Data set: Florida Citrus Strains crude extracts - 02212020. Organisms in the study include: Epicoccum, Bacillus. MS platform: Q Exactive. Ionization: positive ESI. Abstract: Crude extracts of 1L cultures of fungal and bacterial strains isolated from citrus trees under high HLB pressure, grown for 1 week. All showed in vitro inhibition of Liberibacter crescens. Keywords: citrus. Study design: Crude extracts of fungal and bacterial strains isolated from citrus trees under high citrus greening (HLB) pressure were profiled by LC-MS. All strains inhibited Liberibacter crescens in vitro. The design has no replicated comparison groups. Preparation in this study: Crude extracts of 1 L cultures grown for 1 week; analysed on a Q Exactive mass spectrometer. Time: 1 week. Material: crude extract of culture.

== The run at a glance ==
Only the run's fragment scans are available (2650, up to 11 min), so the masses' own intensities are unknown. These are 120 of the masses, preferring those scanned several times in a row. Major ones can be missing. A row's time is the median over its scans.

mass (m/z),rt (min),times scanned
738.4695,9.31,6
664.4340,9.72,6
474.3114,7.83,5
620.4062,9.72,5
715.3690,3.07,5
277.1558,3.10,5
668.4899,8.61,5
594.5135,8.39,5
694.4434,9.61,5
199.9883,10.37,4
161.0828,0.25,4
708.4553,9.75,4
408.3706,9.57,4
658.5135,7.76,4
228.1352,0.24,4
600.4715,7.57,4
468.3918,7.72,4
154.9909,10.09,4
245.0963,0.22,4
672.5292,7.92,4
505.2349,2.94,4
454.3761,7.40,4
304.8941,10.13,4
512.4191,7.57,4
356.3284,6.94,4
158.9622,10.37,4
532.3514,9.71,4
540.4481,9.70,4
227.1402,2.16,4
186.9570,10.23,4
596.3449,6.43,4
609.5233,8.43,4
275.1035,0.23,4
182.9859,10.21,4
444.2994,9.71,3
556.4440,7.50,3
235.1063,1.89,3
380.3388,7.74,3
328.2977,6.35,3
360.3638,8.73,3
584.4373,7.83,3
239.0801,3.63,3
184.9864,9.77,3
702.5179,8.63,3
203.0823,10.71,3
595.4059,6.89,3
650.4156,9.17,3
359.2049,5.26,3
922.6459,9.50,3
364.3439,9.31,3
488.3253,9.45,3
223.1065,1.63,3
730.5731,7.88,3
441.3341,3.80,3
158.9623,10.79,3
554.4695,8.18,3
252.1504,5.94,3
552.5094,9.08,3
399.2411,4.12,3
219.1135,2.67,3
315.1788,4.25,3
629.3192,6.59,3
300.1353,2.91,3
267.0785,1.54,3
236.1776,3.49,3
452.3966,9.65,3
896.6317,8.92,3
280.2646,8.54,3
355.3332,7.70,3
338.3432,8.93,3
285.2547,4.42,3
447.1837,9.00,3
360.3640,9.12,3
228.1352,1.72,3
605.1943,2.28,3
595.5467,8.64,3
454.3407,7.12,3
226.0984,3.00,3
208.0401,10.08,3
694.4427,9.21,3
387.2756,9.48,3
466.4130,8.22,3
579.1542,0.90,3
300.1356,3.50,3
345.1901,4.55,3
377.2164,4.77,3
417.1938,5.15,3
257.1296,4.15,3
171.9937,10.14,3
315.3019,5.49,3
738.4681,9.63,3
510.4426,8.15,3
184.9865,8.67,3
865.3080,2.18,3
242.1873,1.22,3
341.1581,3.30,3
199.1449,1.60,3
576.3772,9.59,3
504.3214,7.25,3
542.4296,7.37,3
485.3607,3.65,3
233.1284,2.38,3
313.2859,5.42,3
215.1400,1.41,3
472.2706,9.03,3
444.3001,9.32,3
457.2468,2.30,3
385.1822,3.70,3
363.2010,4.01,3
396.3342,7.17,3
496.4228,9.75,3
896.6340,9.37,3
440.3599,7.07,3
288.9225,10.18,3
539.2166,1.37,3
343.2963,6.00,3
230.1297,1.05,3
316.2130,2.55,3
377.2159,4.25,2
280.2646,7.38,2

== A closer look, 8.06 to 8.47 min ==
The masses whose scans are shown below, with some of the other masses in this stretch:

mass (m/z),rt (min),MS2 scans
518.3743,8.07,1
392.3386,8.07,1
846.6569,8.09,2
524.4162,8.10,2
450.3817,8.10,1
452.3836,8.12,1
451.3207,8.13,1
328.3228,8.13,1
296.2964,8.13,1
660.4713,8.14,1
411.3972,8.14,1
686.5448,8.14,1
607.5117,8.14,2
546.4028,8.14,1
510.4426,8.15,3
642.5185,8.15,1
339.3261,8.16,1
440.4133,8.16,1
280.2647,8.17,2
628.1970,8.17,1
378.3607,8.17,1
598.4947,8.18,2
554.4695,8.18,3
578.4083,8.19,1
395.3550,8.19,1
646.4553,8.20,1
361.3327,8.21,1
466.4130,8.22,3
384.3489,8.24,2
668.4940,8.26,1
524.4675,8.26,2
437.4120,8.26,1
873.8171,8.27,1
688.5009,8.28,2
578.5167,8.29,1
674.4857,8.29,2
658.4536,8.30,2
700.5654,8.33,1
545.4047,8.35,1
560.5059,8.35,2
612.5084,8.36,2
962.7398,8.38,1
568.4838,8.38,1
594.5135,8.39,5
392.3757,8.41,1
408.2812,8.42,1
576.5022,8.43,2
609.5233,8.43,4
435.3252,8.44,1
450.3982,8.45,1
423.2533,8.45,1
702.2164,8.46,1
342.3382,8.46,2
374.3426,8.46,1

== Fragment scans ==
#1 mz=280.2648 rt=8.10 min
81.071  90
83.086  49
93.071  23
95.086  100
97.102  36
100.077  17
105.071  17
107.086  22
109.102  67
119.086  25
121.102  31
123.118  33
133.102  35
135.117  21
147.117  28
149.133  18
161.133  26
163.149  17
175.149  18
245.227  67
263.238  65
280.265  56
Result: Ion formula C18H34NO+; adduct and structure open.
Peak assignments:
  280.265 = C18H34NO+ (precursor)
  263.238 = C18H31O+
  245.227 = C18H29+
  163.149 = C12H19+
  149.133 = C11H17+
  147.117 = C11H15+
  135.117 = C10H15+
  133.102 = C10H13+
  123.118 = C9H15+
  121.102 = C9H13+
  119.086 = C9H11+
  109.102 = C8H13+
  107.086 = C8H11+
  105.071 = C8H9+
  100.077 = C5H10NO+
  97.102 = C7H13+
  95.086 = C7H11+
  93.071 = C7H9+
  83.086 = C6H11+
  81.071 = C6H9+

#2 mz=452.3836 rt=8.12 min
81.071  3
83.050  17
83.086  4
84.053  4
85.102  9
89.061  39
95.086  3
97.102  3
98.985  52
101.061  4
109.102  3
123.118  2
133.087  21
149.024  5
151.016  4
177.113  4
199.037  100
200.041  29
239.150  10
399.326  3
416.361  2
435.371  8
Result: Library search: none. No formula scored well. Fragments with one fitting formula: 133.087 C6H13O3+, 89.061 C4H9O2+, 85.102 C6H13+, 83.050 C5H7O+. Often a marker: 133.087 (polyethylene glycol unit), 89.061 (polyethylene glycol unit); isomers are possible.

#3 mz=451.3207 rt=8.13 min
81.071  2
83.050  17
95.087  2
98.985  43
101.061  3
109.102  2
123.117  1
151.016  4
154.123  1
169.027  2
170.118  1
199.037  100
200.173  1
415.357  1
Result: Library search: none. Tentative formulas, best first: C23H48O6P+, score 0.47. Fragments with one fitting formula: 83.050 C5H7O+.

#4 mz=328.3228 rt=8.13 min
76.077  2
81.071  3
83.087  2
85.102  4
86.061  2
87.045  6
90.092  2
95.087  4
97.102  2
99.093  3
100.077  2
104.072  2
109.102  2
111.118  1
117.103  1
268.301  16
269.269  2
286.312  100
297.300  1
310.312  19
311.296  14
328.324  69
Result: C20H42NO2+; most likely C20H41NO2 as [M+H]+. No structure assigned.
Peak assignments:
  328.324 = C20H42NO2+ (precursor)
  311.296 = C20H39O2+
  310.312 = C20H40NO+
  286.312 = C18H40NO+
  268.301 = C18H38N+
  95.087 = C7H11+
  87.045 = C4H7O2+
  85.102 = C6H13+

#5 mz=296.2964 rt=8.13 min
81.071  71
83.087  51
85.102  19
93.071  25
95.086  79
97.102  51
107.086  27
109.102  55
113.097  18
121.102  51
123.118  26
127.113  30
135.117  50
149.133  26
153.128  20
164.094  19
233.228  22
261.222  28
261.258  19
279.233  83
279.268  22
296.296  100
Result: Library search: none. No formula scored well. Fragments with one fitting formula: 153.128 C10H17O+, 127.113 C8H15O+, 123.118 C9H15+, 113.097 C7H13O+, 109.102 C8H13+, 97.102 C7H13+, 95.086 C7H11+, 93.071 C7H9+, 85.102 C6H13+, 83.087 C6H11+, 81.071 C6H9+.

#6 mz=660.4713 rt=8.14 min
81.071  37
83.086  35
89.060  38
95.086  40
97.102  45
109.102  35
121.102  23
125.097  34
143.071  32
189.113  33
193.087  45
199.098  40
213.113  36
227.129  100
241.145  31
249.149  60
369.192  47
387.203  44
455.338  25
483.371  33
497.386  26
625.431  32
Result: Ion formula probably C35H66NO10+.
Peak assignments:
  497.386 = C29H53O6+
  483.371 = C28H51O6+
  455.338 = C26H47O6+
  387.203 = C19H31O8+
  249.149 = C15H21O3+
  241.145 = C13H21O4+
  227.129 = C12H19O4+
  213.113 = C11H17O4+
  199.098 = C10H15O4+
  193.087 = C11H13O3+
  189.113 = C9H17O4+
  143.071 = C7H11O3+
  125.097 = C8H13O+
  121.102 = C9H13+
  109.102 = C8H13+
  97.102 = C7H13+
  95.086 = C7H11+
  83.086 = C6H11+
  81.071 = C6H9+

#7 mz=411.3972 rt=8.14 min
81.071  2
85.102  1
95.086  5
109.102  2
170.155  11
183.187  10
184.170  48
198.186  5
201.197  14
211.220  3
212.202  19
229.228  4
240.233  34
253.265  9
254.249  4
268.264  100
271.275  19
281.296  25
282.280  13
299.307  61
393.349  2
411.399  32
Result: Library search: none. Tentative formulas, best first: C25H51N2O2+, score 0.35.

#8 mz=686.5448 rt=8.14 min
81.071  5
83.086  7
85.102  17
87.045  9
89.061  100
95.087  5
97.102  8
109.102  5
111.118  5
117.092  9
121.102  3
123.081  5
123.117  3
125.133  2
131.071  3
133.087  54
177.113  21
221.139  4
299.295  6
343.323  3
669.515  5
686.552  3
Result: Tentatively CCCCCCCCCCCCCCCOCCOCCOCCOCCOCCOCCOCCOCCOCCOCCO or a related isomer (C35H72O11, [M+NH4]+).
Peak assignments:
  686.552 = C35H76NO11+ (precursor)
  299.295 = C19H39O2+
  221.139 = C10H21O5+
  177.113 = C8H17O4+
  133.087 = C6H13O3+
  123.081 = C8H11O+
  117.092 = C6H13O2+
  111.118 = C8H15+
  109.102 = C8H13+
  97.102 = C7H13+
  95.087 = C7H11+
  89.061 = C4H9O2+
  87.045 = C4H7O2+
  85.102 = C6H13+
  83.086 = C6H11+
  81.071 = C6H9+

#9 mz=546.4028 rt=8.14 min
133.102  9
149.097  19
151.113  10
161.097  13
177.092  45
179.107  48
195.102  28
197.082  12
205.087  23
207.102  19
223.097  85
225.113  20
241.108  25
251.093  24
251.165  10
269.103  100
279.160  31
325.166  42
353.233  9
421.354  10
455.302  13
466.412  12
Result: C29H56NO8+; most likely C29H52O8 as [M+NH4]+. No structure assigned.
Peak assignments:
  421.354 = C23H49O6+
  279.160 = C16H23O4+
  269.103 = C13H17O6+
  251.165 = C15H23O3+
  251.093 = C13H15O5+
  241.108 = C12H17O5+
  225.113 = C12H17O4+
  223.097 = C12H15O4+
  207.102 = C12H15O3+
  205.087 = C12H13O3+
  197.082 = C10H13O4+
  195.102 = C11H15O3+
  179.107 = C11H15O2+
  177.092 = C11H13O2+
  161.097 = C11H13O+
  151.113 = C10H15O+
  149.097 = C10H13O+
  133.102 = C10H13+

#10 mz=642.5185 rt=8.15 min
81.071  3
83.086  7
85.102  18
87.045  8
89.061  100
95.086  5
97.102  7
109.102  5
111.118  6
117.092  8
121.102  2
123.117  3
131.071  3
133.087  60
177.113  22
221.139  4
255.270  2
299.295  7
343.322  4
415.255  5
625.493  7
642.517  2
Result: Tentatively CCCCCCCCCCCCCCCOCCOCCOCCOCCOCCOCCOCCOCCOCCO or a related isomer (C33H68O10, [M+NH4]+).
Peak assignments:
  642.517 = C33H72NO10+ (precursor)
  625.493 = C33H69O10+
  415.255 = C18H39O10+
  343.322 = C21H43O3+
  299.295 = C19H39O2+
  177.113 = C8H17O4+
  133.087 = C6H13O3+
  117.092 = C6H13O2+
  111.118 = C8H15+
  109.102 = C8H13+
  97.102 = C7H13+
  95.086 = C7H11+
  89.061 = C4H9O2+
  87.045 = C4H7O2+
  85.102 = C6H13+
  83.086 = C6H11+

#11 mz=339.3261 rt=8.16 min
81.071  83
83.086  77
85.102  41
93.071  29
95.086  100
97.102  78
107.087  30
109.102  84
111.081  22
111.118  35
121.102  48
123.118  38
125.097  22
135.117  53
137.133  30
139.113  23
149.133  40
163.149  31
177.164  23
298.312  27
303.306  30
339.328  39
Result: C22H43O2+; most likely C22H42O2 as [M+H]+. No structure assigned.
Peak assignments:
  339.328 = C22H43O2+ (precursor)
  303.306 = C22H39+
  177.164 = C13H21+
  163.149 = C12H19+
  149.133 = C11H17+
  139.113 = C9H15O+
  137.133 = C10H17+
  135.117 = C10H15+
  125.097 = C8H13O+
  123.118 = C9H15+
  121.102 = C9H13+
  111.118 = C8H15+
  111.081 = C7H11O+
  109.102 = C8H13+
  107.087 = C8H11+
  97.102 = C7H13+
  95.086 = C7H11+
  93.071 = C7H9+
  85.102 = C6H13+
  83.086 = C6H11+
  81.071 = C6H9+

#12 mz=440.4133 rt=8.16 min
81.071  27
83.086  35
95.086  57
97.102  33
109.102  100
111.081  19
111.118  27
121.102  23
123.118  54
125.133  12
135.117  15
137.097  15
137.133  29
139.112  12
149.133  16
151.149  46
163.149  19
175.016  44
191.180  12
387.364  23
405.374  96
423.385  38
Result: C27H54NO3+; most likely C27H50O3 as [M+NH4]+. No structure assigned.
Peak assignments:
  423.385 = C27H51O3+
  405.374 = C27H49O2+
  387.364 = C27H47O+
  191.180 = C14H23+
  163.149 = C12H19+
  151.149 = C11H19+
  149.133 = C11H17+
  139.112 = C9H15O+
  137.133 = C10H17+
  137.097 = C9H13O+
  135.117 = C10H15+
  125.133 = C9H17+
  123.118 = C9H15+
  121.102 = C9H13+
  111.118 = C8H15+
  111.081 = C7H11O+
  109.102 = C8H13+
  97.102 = C7H13+
  95.086 = C7H11+
  83.086 = C6H11+
  81.071 = C6H9+

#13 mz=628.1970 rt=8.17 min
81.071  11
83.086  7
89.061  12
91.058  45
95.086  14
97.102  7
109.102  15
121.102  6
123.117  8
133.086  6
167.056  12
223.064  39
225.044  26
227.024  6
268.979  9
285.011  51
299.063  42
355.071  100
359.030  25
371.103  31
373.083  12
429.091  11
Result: Likely siloxane background ion.

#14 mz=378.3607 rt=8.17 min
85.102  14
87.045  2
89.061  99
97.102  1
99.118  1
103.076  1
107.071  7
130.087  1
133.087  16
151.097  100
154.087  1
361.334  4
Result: C21H48NO4+; most likely C21H44O4 as [M+NH4]+. No structure assigned.
Peak assignments:
  151.097 = C6H15O4+
  107.071 = C4H11O3+
  85.102 = C6H13+
Possible structures for C21H44O4 [M+NH4]+ (probability):
  2-[2-(2-pentadecoxyethoxy)ethoxy]ethanol, CCCCCCCCCCCCCCCOCCOCCOCCO 51%
  other 49%

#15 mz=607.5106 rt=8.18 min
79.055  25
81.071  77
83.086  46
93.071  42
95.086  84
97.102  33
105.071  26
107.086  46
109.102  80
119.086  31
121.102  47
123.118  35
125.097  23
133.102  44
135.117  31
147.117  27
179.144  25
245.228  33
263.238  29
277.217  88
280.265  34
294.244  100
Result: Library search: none. Tentative formulas, best first: C33H71N2O5S+, score 0.10. Fragments with one fitting formula: 147.117 C11H15+, 135.117 C10H15+, 133.102 C10H13+, 125.097 C8H13O+, 123.118 C9H15+, 121.102 C9H13+, 119.086 C9H11+, 109.102 C8H13+, 107.086 C8H11+, 105.071 C8H9+, 97.102 C7H13+, 95.086 C7H11+, 93.071 C7H9+, 83.086 C6H11+, 81.071 C6H9+, 79.055 C6H7+.

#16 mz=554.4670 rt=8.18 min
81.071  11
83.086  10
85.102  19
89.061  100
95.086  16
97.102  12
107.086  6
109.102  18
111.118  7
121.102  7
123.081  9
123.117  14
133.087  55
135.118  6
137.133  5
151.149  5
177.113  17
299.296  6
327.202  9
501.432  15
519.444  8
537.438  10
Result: C29H64NO8+; most likely C29H60O8 as [M+NH4]+. No structure assigned. Class: Organooxygen compounds.
Peak assignments:
  537.438 = C29H61O8+
  327.202 = C14H31O8+
  299.296 = C19H39O2+
  151.149 = C11H19+
  137.133 = C10H17+
  135.118 = C10H15+
  123.117 = C9H15+
  123.081 = C8H11O+
  121.102 = C9H13+
  111.118 = C8H15+
  109.102 = C8H13+
  107.086 = C8H11+
  97.102 = C7H13+
  95.086 = C7H11+
  85.102 = C6H13+
  83.086 = C6H11+
  81.071 = C6H9+
Possible structures for C29H60O8 [M+NH4]+ (probability):
  CCCCCCCCCCCCCCCOCCOCCOCCOCCOCCOCCOCCO 48%
  other 52%

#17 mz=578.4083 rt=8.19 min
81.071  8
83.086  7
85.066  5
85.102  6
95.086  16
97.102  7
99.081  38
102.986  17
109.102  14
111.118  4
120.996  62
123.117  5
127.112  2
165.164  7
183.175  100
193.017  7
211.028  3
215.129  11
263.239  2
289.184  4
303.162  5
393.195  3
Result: C30H60NO7S+; most likely C30H56O7S as [M+NH4]+. No structure assigned.
Peak assignments:
  289.184 = C15H29O3S+
  215.129 = C11H19O4+
  193.017 = C6H9O5S+
  183.175 = C12H23O+
  165.164 = C12H21+
  123.117 = C9H15+
  120.996 = C3H5O3S+
  111.118 = C8H15+
  109.102 = C8H13+
  102.986 = C3H3O2S+
  99.081 = C6H11O+
  97.102 = C7H13+
  95.086 = C7H11+
  85.102 = C6H13+
  85.066 = C5H9O+
  83.086 = C6H11+
  81.071 = C6H9+

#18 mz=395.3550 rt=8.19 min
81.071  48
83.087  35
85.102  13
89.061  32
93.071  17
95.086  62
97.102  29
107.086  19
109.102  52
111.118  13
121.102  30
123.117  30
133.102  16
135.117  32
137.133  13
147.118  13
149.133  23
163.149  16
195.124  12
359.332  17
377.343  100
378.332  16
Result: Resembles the [M+H]+ spectrum of FA 22:1 (m/z 339.3258); the precursor differs by +C3H4O. 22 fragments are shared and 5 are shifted. Likely C25H46O3, observed as [M+H]+. The link is tentative.
Peak assignments:
  377.343 = C25H45O2+
  359.332 = C25H43O+
  163.149 = C12H19+
  149.133 = C11H17+
  137.133 = C10H17+
  135.117 = C10H15+
  123.117 = C9H15+
  121.102 = C9H13+
  111.118 = C8H15+
  109.102 = C8H13+
  107.086 = C8H11+
  97.102 = C7H13+
  95.086 = C7H11+
  93.071 = C7H9+
  85.102 = C6H13+
  83.087 = C6H11+
  81.071 = C6H9+

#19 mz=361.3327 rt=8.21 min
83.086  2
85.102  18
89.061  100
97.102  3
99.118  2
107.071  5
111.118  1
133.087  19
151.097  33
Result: Appears at about the same time as scan 14, and the two masses fit one molecule, C21H44O4, as [M+NH4]+ there and [M+H]+ here. Likely 2-[2-(2-pentadecoxyethoxy)ethoxy]ethanol, CCCCCCCCCCCCCCCOCCOCCOCCO or a close isomer (C21H44O4, [M+H]+). Class: Organooxygen compounds.
Peak assignments:
  151.097 = C6H15O4+
  107.071 = C4H11O3+
  85.102 = C6H13+

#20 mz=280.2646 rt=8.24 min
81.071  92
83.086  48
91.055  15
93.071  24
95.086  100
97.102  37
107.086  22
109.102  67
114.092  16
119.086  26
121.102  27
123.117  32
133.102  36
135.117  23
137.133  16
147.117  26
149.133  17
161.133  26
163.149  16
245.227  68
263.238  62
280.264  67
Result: Ion formula C18H34NO+; adduct and structure open.
Peak assignments:
  280.264 = C18H34NO+ (precursor)
  263.238 = C18H31O+
  245.227 = C18H29+
  163.149 = C12H19+
  149.133 = C11H17+
  147.117 = C11H15+
  137.133 = C10H17+
  135.117 = C10H15+
  133.102 = C10H13+
  123.117 = C9H15+
  121.102 = C9H13+
  119.086 = C9H11+
  114.092 = C6H12NO+
  109.102 = C8H13+
  107.086 = C8H11+
  97.102 = C7H13+
  95.086 = C7H11+
  93.071 = C7H9+
  91.055 = C7H7+
  83.086 = C6H11+
  81.071 = C6H9+

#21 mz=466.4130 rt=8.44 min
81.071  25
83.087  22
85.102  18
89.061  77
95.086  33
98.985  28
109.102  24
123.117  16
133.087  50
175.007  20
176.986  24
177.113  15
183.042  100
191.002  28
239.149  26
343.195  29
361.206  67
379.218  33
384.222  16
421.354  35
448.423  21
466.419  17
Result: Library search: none. No formula scored well. Fragments with one fitting formula: 133.087 C6H13O3+, 123.117 C9H15+, 109.102 C8H13+, 95.086 C7H11+, 89.061 C4H9O2+, 85.102 C6H13+, 83.087 C6H11+, 81.071 C6H9+. Often a marker: 133.087 (polyethylene glycol unit), 89.061 (polyethylene glycol unit); isomers are possible.

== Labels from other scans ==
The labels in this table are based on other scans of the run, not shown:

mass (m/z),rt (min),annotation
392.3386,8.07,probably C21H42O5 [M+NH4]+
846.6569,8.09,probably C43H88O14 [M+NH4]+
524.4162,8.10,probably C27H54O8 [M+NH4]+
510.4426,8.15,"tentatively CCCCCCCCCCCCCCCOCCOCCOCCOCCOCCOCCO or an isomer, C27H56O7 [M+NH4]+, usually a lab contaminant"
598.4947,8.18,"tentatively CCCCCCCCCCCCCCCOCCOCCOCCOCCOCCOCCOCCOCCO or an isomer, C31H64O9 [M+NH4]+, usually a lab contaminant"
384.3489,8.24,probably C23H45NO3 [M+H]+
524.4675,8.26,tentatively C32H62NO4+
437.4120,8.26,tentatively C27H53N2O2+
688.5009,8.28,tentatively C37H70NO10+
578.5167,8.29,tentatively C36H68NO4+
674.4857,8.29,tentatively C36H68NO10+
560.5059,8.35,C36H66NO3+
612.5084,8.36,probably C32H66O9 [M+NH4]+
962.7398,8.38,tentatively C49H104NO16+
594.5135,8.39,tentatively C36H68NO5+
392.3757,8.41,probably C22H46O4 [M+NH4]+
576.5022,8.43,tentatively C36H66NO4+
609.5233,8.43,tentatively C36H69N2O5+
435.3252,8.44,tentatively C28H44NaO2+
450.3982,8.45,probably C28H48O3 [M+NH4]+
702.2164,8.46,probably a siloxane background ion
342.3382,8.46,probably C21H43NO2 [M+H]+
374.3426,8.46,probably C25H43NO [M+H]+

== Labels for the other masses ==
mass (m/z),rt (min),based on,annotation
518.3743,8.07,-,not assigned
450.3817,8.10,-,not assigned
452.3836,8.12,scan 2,not assigned
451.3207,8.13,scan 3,not assigned
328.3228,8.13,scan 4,probably C20H41NO2 [M+H]+
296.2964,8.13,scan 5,not assigned
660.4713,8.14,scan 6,tentatively C35H66NO10+
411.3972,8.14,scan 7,not assigned
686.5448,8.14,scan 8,"tentatively CCCCCCCCCCCCCCCOCCOCCOCCOCCOCCOCCOCCOCCOCCOCCO or an isomer, C35H72O11 [M+NH4]+, usually a lab contaminant"
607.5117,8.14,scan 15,not assigned
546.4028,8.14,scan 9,probably C29H52O8 [M+NH4]+
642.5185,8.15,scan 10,"tentatively CCCCCCCCCCCCCCCOCCOCCOCCOCCOCCOCCOCCOCCOCCO or an isomer, C33H68O10 [M+NH4]+, usually a lab contaminant"
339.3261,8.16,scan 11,probably C22H42O2 [M+H]+
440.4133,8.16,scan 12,probably C27H50O3 [M+NH4]+
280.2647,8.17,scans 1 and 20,C18H34NO+
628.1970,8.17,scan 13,probably a siloxane background ion
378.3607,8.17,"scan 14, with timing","probably [M+NH4]+ of the molecule that gives 361.3327 (likely 2-[2-(2-pentadecoxyethoxy)ethoxy]ethanol or an isomer), usually a lab contaminant"
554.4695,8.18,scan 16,probably C29H60O8 [M+NH4]+
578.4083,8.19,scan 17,probably C30H56O7S [M+NH4]+
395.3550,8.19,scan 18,probably C25H46O3 [M+H]+
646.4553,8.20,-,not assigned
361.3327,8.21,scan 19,"likely 2-[2-(2-pentadecoxyethoxy)ethoxy]ethanol or an isomer, C21H44O4 [M+H]+, usually a lab contaminant"
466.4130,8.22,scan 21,not assigned
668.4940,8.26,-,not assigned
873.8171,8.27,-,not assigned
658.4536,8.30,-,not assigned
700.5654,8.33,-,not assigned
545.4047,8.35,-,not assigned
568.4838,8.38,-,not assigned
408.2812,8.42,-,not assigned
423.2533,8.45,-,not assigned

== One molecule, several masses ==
- At 8.21 min, 2 masses probably come from one molecule, likely 2-[2-(2-pentadecoxyethoxy)ethoxy]ethanol or an isomer (C21H44O4), usually a lab contaminant: 361.3327 [M+H]+ and 378.3607 [M+NH4]+.